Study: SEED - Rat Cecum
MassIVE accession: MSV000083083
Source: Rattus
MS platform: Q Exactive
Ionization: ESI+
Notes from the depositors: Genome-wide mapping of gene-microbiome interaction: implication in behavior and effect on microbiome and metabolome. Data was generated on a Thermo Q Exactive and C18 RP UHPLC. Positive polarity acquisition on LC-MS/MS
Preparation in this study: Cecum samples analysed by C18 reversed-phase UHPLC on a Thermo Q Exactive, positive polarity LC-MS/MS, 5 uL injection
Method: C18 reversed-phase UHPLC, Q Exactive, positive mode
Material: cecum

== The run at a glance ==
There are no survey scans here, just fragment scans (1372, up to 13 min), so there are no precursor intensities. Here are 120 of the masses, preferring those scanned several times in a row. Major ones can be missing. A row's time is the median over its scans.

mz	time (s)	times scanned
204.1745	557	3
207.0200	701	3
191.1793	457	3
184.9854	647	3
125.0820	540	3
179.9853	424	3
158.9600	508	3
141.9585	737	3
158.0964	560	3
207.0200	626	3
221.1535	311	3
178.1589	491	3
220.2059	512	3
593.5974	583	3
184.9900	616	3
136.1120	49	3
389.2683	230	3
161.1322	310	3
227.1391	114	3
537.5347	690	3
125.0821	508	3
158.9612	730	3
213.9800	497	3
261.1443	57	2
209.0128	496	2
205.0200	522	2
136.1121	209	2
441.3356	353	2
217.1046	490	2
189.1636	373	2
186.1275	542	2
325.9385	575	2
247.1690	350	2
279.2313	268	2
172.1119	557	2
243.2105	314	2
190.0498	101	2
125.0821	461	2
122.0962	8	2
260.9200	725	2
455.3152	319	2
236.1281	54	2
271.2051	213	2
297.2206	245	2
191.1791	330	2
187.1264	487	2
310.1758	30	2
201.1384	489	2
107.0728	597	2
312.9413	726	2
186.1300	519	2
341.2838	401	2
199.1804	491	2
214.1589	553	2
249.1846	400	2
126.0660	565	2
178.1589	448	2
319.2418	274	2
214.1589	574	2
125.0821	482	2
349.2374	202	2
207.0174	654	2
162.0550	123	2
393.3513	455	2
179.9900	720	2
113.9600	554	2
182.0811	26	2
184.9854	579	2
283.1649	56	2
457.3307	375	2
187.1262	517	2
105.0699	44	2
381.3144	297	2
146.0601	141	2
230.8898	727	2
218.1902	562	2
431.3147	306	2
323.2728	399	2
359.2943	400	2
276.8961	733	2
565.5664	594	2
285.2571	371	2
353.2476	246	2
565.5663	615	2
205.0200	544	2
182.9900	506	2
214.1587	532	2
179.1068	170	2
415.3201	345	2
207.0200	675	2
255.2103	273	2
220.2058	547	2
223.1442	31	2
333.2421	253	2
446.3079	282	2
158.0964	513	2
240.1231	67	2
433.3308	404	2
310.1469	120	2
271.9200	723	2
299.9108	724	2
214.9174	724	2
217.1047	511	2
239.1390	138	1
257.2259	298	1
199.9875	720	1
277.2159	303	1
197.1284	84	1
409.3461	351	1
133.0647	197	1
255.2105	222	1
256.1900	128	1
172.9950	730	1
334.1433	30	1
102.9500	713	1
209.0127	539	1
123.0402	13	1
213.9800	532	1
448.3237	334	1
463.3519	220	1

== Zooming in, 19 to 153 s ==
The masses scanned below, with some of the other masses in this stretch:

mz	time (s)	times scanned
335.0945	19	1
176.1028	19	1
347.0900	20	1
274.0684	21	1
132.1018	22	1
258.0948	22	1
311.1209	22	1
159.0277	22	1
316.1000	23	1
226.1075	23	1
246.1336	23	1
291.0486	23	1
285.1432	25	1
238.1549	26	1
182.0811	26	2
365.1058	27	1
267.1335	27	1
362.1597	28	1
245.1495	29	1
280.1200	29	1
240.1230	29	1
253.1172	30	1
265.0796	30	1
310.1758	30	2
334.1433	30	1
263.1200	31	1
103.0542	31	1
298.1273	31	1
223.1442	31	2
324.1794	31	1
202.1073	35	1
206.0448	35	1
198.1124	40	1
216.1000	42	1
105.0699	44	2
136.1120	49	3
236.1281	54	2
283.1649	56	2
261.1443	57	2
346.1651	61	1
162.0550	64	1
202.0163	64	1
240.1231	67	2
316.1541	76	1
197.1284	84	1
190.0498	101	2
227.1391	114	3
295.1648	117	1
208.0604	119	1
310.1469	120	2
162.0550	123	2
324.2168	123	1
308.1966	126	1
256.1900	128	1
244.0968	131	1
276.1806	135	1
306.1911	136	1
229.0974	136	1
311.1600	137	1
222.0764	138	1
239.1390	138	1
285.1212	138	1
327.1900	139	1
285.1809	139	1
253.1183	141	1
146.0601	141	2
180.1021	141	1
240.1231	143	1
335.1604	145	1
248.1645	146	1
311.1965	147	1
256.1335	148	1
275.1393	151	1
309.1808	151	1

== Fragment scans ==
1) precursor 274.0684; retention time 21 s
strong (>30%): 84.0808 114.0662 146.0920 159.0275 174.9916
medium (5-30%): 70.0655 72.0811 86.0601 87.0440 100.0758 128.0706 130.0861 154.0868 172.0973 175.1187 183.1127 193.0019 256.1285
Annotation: Tentative composition C9H17KNO6+. Another ion of the same compound would help confirm this.

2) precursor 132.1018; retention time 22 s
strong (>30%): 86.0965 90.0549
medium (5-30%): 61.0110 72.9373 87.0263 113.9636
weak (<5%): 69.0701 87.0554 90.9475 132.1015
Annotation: C6H14NO2+; most likely C6H13NO2 as [M+H]+. No structure assigned. Class: Carboxylic acids and derivatives. This scan alone may not settle the call.
Candidates for C6H13NO2 [M+H]+, with the chance of each: 2-(propan-2-ylamino)propanoic acid, CC(C)NC(C)C(=O)O 23%; Leucine, CC(C)CC(N)C(=O)O 7%; other 70%
Fragment ions: 132.1015 precursor; 90.0549 C3H8NO2+; 86.0965 C5H12N+; 69.0701 C5H9+

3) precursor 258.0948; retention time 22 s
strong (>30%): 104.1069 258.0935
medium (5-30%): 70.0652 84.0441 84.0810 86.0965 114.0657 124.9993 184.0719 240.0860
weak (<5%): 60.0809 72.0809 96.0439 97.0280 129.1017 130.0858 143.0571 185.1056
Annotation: Tentative composition C9H17NNaO6+. Another ion of the same compound would help confirm this.
Fragment ions: 258.0935 precursor; 104.1069 C5H14NO+; 97.0280 C5H5O2+; 96.0439 C5H6NO+; 86.0965 C5H12N+; 84.0810 C5H10N+; 84.0441 C4H6NO+; 70.0652 C4H8N+; 60.0809 C3H10N+

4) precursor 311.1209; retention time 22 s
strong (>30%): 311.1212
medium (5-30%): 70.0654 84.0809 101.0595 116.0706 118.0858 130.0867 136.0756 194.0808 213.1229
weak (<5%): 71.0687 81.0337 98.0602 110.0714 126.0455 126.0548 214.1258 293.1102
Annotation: Tentative composition C12H20N2NaO6+. Another ion of the same compound would help confirm this.
Fragment ions: 311.1212 precursor; 293.1102 C12H18N2NaO5+; 213.1229 C10H17N2O3+; 194.0808 C10H12NO3+; 136.0756 C8H10NO+; 130.0867 C6H12NO2+; 126.0548 C6H8NO2+; 118.0858 C5H12NO2+; 116.0706 C5H10NO2+; 101.0595 C5H9O2+; 98.0602 C5H8NO+; 84.0809 C5H10N+; 81.0337 C5H5O+; 70.0654 C4H8N+

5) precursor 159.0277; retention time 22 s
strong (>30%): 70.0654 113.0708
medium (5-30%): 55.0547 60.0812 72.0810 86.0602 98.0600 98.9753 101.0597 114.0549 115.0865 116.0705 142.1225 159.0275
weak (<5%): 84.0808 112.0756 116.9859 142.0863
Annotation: Ion formula C5H4N4NaO+; adduct and structure open. Possibly formed in the source. Much of the strong signal is not assigned to this ion.

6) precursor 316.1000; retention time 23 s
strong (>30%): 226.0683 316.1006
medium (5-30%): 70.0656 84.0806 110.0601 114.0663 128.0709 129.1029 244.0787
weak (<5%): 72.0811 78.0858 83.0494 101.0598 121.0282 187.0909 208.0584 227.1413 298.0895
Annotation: Likely N-Acetylmuramic Acid, CC(=O)NC1C(O)OC(CO)C(O)C1OC(C)C(=O)O (C11H19NO8, [M+Na]+).
Candidates for C11H19NO8 [M+Na]+, with the chance of each: N-Acetylmuramic Acid, CC(=O)NC1C(O)OC(CO)C(O)C1OC(C)C(=O)O 88%; other 12%
Fragment ions: 316.1006 precursor; 298.0895 C11H17NNaO7+; 244.0787 C8H15NNaO6+; 226.0683 C8H13NNaO5+; 208.0584 C8H11NNaO4+; 128.0709 C6H10NO2+; 121.0282 C7H5O2+; 110.0601 C6H8NO+; 101.0598 C5H9O2+; 84.0806 C5H10N+; 83.0494 C5H7O+; 72.0811 C4H10N+; 70.0656 C4H8N+

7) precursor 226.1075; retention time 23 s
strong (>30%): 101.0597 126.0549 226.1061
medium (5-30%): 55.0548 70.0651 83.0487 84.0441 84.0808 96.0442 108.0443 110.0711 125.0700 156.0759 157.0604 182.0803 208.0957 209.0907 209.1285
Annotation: C11H16NO4+; most likely C11H15NO4 as [M+H]+. No structure assigned.
Fragment ions: 226.1061 precursor; 208.0957 C11H14NO3+; 182.0803 C9H12NO3+; 126.0549 C6H8NO2+; 108.0443 C6H6NO+; 101.0597 C5H9O2+; 96.0442 C5H6NO+; 84.0808 C5H10N+; 84.0441 C4H6NO+; 83.0487 C5H7O+; 70.0651 C4H8N+; 55.0548 C4H7+

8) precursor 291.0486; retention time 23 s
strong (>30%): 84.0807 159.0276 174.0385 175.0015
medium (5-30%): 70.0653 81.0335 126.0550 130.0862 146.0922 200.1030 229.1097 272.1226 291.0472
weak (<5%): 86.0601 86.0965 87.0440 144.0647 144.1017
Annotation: [M+K]+ of C10H12N4O4; best candidate, uncertain: Deoxyinosine, O=c1[nH]cnc2c1ncn2C1CC(O)C(CO)O1.
Candidates for C10H12N4O4 [M+K]+, with the chance of each: Deoxyinosine, O=c1[nH]cnc2c1ncn2C1CC(O)C(CO)O1 61%; other 39%
Fragment ions: 291.0472 precursor; 174.0385 C4H6N4O4+•; 126.0550 C6H8NO2+; 87.0440 C4H7O2+; 86.0601 C4H8NO+; 84.0807 C5H10N+; 81.0335 C5H5O+; 70.0653 C4H8N+

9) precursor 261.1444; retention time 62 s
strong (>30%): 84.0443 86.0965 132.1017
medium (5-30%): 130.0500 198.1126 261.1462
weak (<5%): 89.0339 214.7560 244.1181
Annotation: Neutral formula C11H20N2O5 ([M+H]+); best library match gamma-Glutamylleucine, SMILES CC(C)CC(NC(=O)CCC(N)C(=O)O)C(=O)O. Stereochemistry is not determined.
Fragment ions: 261.1462 precursor; 244.1181 C11H18NO5+; 198.1126 C10H16NO3+; 132.1017 C6H14NO2+; 130.0500 C5H8NO3+; 86.0965 C5H12N+; 84.0443 C4H6NO+

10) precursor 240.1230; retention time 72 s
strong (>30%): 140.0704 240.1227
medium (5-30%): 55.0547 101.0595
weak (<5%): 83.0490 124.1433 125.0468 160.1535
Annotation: Ion formula C12H18NO4+; adduct and structure open.
Fragment ions: 240.1227 precursor; 140.0704 C7H10NO2+; 101.0595 C5H9O2+; 83.0490 C5H7O+; 55.0547 C4H7+

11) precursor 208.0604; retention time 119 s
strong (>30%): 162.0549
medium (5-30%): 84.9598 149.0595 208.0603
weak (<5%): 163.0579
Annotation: C10H10NO4+; most likely C10H9NO4 as [M+H]+. No structure assigned.
Fragment ions: 208.0603 precursor; 162.0549 C9H8NO2+; 149.0595 C9H9O2+

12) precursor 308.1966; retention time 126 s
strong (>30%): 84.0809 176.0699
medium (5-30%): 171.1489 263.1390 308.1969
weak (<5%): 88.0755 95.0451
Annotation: Ion formula C16H26N3O3+; adduct and structure open.
Fragment ions: 308.1969 precursor; 263.1390 C14H19N2O3+; 176.0699 C10H10NO2+; 171.1489 C9H19N2O+; 84.0809 C5H10N+

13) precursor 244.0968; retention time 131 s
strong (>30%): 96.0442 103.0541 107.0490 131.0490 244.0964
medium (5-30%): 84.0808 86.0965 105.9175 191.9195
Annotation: Ion formula C14H14NO3+; adduct and structure open.
Fragment ions: 244.0964 precursor; 131.0490 C9H7O+; 107.0490 C7H7O+; 103.0541 C8H7+; 96.0442 C5H6NO+

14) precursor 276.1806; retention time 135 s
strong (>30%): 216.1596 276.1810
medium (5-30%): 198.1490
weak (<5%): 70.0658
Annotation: C13H26NO5+; most likely C13H25NO5 as [M+H]+. No structure assigned.
Fragment ions: 276.1810 precursor; 216.1596 C11H22NO3+; 198.1490 C11H20NO2+

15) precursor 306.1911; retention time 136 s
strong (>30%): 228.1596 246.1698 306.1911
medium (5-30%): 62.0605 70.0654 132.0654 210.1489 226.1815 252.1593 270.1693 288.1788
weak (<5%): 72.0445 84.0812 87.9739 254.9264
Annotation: C14H28NO6+; most likely C14H27NO6 as [M+H]+. No structure assigned.
Fragment ions: 306.1911 precursor; 270.1693 C14H24NO4+; 252.1593 C14H22NO3+; 246.1698 C12H24NO4+; 228.1596 C12H22NO3+; 210.1489 C12H20NO2+; 132.0654 C5H10NO3+; 84.0812 C5H10N+; 72.0445 C3H6NO+; 70.0654 C4H8N+; 62.0605 C2H8NO+

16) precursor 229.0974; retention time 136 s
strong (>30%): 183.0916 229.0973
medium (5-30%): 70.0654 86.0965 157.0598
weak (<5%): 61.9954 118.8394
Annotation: Tentative composition C13H13N2O2+.
Candidates for C13H12N2O2 [M+H]+, with the chance of each: CC1=NC(C(=O)O)Cc2c1[nH]c1ccccc21 32%; other 68%
Fragment ions: 229.0973 precursor; 183.0916 C12H11N2+; 70.0654 C4H8N+

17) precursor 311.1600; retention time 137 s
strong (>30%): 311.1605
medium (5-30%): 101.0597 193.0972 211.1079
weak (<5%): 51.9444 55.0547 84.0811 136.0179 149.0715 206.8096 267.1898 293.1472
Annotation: Tentative composition C15H23N2O5+.
Candidates for C15H22N2O5 [M+H]+, with the chance of each: 5-[[3-(4-carboxybutoxy)-2-pyridinyl]amino]pentanoic acid, O=C(O)CCCCNc1ncccc1OCCCCC(=O)O 31%; O=C(O)CCCCN(CCCCC(=O)O)c1ncccc1O (in silico) 3%; other 66%
Fragment ions: 311.1605 precursor; 211.1079 C10H15N2O3+; 193.0972 C10H13N2O2+; 149.0715 C8H9N2O+; 101.0597 C5H9O2+; 84.0811 C5H10N+; 55.0547 C4H7+

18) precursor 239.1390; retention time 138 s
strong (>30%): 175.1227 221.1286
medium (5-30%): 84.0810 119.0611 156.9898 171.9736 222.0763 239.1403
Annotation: C12H19N2O3+; most likely C12H18N2O3 as [M+H]+. No structure assigned.
Fragment ions: 239.1403 precursor; 221.1286 C12H17N2O2+; 175.1227 C11H15N2+; 119.0611 C7H7N2+; 84.0810 C5H10N+

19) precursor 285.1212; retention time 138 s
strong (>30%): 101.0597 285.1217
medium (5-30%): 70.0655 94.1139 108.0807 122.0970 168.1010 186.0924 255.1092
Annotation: C14H18N2NaO3+; most likely C14H18N2O3 as [M+Na]+. No structure assigned. This scan alone may not settle the call.
Fragment ions: 285.1217 precursor; 255.1092 C13H16N2NaO2+; 168.1010 C9H14NO2+; 122.0970 C8H12N+; 108.0807 C7H10N+; 101.0597 C5H9O2+; 70.0655 C4H8N+

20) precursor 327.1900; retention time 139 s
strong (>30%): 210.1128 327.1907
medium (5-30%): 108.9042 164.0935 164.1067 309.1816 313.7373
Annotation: Candidate ion formulas, none certain: C16H27N2O5+, score 0.53. Top candidate: [M+H]+ of C16H26N2O5. Under C16H27N2O5+: assigned ions: 309.1816 C16H25N2O4+, 210.1128 C11H16NO3+, 164.1067 C10H14NO+.

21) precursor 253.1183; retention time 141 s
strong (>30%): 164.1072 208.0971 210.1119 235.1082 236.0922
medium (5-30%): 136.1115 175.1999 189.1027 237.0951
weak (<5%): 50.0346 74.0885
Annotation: C12H17N2O4+; most likely C12H16N2O4 as [M+H]+. No structure assigned.
Fragment ions: 236.0922 C12H14NO4+; 235.1082 C12H15N2O3+; 210.1119 C11H16NO3+; 208.0971 C11H14NO3+; 189.1027 C11H13N2O+; 164.1072 C10H14NO+; 136.1115 C9H14N+

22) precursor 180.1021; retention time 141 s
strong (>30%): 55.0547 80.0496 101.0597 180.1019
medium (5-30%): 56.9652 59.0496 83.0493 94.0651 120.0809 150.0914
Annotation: Ion formula C10H14NO2+; adduct and structure open.
Candidates for C10H14NO2 [M]+, with the chance of each: carboxybutylpyridinium, O=C(O)CCCC[n+]1ccccc1 29%; other 71%
Fragment ions: 180.1019 precursor; 150.0914 C9H12NO+; 120.0809 C8H10N+; 101.0597 C5H9O2+; 94.0651 C6H8N+; 83.0493 C5H7O+; 80.0496 C5H6N+; 59.0496 C3H7O+; 55.0547 C4H7+

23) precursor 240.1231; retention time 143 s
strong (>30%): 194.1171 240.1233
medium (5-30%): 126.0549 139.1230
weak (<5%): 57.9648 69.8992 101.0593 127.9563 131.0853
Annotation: Tentative composition C12H18NO4+.
Fragment ions: 240.1233 precursor; 194.1171 C11H16NO2+; 131.0853 C10H11+; 126.0549 C6H8NO2+; 101.0593 C5H9O2+

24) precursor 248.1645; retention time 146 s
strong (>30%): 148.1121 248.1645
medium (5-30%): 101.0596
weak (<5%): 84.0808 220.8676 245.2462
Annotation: Ion formula C15H22NO2+; adduct and structure open.
Fragment ions: 248.1645 precursor; 148.1121 C10H14N+; 101.0596 C5H9O2+; 84.0808 C5H10N+

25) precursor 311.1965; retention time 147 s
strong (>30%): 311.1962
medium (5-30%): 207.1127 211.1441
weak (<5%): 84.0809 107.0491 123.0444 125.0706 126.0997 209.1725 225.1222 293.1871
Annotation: Tentative composition C16H27N2O4+.
Fragment ions: 311.1962 precursor; 211.1441 C11H19N2O2+; 207.1127 C11H15N2O2+; 125.0706 C6H9N2O+; 123.0444 C7H7O2+; 107.0491 C7H7O+; 84.0809 C5H10N+

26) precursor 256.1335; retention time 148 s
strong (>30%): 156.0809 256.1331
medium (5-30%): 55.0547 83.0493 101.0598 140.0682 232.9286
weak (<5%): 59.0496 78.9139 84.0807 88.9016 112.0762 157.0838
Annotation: C16H18NO2+; most likely C16H18NO2 as [M]+. No structure assigned.
Candidates for C16H18NO2 [M]+, with the chance of each: O=C(O)CCCC[n+]1ccc(-c2ccccc2)cc1 (in silico) 18%; O=C(O)CCCC[n+]1cccc(-c2ccccc2)c1 (in silico) 3%; other 79%
Fragment ions: 256.1331 precursor; 156.0809 C11H10N+; 112.0762 C6H10NO+; 101.0598 C5H9O2+; 84.0807 C5H10N+; 83.0493 C5H7O+; 55.0547 C4H7+

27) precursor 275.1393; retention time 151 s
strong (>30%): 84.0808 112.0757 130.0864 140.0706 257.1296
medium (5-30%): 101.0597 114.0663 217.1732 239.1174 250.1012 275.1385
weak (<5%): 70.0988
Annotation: C15H19N2O3+; most likely C15H18N2O3 as [M+H]+. No structure assigned.
Candidates for C15H18N2O3 [M+H]+, with the chance of each: O=C(O)CCCCNCC(=O)c1c[nH]c2ccccc12 (in silico) 10%; other 90%
Fragment ions: 275.1385 precursor; 239.1174 C15H15N2O+; 140.0706 C7H10NO2+; 130.0864 C6H12NO2+; 112.0757 C6H10NO+; 101.0597 C5H9O2+; 84.0808 C5H10N+

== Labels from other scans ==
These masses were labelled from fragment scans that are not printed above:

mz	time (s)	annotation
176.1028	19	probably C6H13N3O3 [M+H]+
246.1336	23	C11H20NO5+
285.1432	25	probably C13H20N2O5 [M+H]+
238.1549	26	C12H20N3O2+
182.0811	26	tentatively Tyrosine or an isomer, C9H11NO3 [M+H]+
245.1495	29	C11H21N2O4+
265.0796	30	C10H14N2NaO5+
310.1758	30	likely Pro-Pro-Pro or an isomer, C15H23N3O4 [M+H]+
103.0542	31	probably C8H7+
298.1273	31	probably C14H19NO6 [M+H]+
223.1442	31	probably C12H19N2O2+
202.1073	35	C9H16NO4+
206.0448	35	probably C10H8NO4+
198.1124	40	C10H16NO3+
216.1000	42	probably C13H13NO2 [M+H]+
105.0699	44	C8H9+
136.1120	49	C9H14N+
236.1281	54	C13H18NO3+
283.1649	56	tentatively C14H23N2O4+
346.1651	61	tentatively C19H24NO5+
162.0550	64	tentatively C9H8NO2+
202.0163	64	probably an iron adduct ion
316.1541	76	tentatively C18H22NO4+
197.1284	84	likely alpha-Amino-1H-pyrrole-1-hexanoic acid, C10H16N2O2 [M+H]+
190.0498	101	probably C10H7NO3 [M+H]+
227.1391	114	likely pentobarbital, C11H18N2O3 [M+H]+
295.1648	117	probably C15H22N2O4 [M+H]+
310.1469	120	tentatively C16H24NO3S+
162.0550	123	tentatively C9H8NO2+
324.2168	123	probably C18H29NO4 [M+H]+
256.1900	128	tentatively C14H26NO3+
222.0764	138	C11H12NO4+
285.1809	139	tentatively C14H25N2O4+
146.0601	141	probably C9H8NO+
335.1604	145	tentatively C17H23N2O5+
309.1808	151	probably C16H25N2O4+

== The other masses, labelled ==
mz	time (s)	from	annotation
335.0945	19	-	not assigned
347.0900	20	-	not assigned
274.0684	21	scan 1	tentatively C9H17KNO6+
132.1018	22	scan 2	probably C6H13NO2 [M+H]+
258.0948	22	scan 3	tentatively C9H17NNaO6+
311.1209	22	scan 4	tentatively C12H20N2NaO6+
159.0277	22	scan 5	probably C5H4N4NaO+ (the spectrum may be mixed)
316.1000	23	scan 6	likely N-Acetylmuramic Acid, C11H19NO8 [M+Na]+
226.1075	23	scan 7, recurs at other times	probably C11H15NO4 [M+H]+ (perhaps background, or a peak's tail)
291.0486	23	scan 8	tentatively Deoxyinosine, C10H12N4O4 [M+K]+
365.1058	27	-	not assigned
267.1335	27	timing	probably [M+H-H2O]+ of the molecule that gives 285.1432 (C13H20N2O5)
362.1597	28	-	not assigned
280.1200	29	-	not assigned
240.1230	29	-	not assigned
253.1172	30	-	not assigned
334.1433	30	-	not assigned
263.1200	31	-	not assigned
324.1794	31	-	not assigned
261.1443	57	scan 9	putatively gamma-Glutamylleucine or an isomer, C11H20N2O5 [M+H]+
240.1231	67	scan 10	C12H18NO4+
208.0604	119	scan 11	probably C10H9NO4 [M+H]+
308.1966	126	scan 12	C16H26N3O3+
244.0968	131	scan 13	C14H14NO3+
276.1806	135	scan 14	probably C13H25NO5 [M+H]+
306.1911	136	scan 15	probably C14H27NO6 [M+H]+
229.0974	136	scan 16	tentatively C13H13N2O2+
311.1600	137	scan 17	tentatively C15H23N2O5+
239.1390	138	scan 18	probably C12H18N2O3 [M+H]+
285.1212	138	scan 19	probably C14H18N2O3 [M+Na]+
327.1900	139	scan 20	not assigned
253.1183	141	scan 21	probably C12H16N2O4 [M+H]+
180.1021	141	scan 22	C10H14NO2+
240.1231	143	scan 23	tentatively C12H18NO4+
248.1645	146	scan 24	C15H22NO2+
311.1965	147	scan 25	tentatively C16H27N2O4+
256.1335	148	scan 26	probably C16H18NO2 [M]+
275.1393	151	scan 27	probably C15H18N2O3 [M+H]+

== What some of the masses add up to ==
- At 25 s, 2 masses probably come from one molecule, C13H20N2O5: 285.1432 [M+H]+ and 267.1335 [M+H-H2O]+.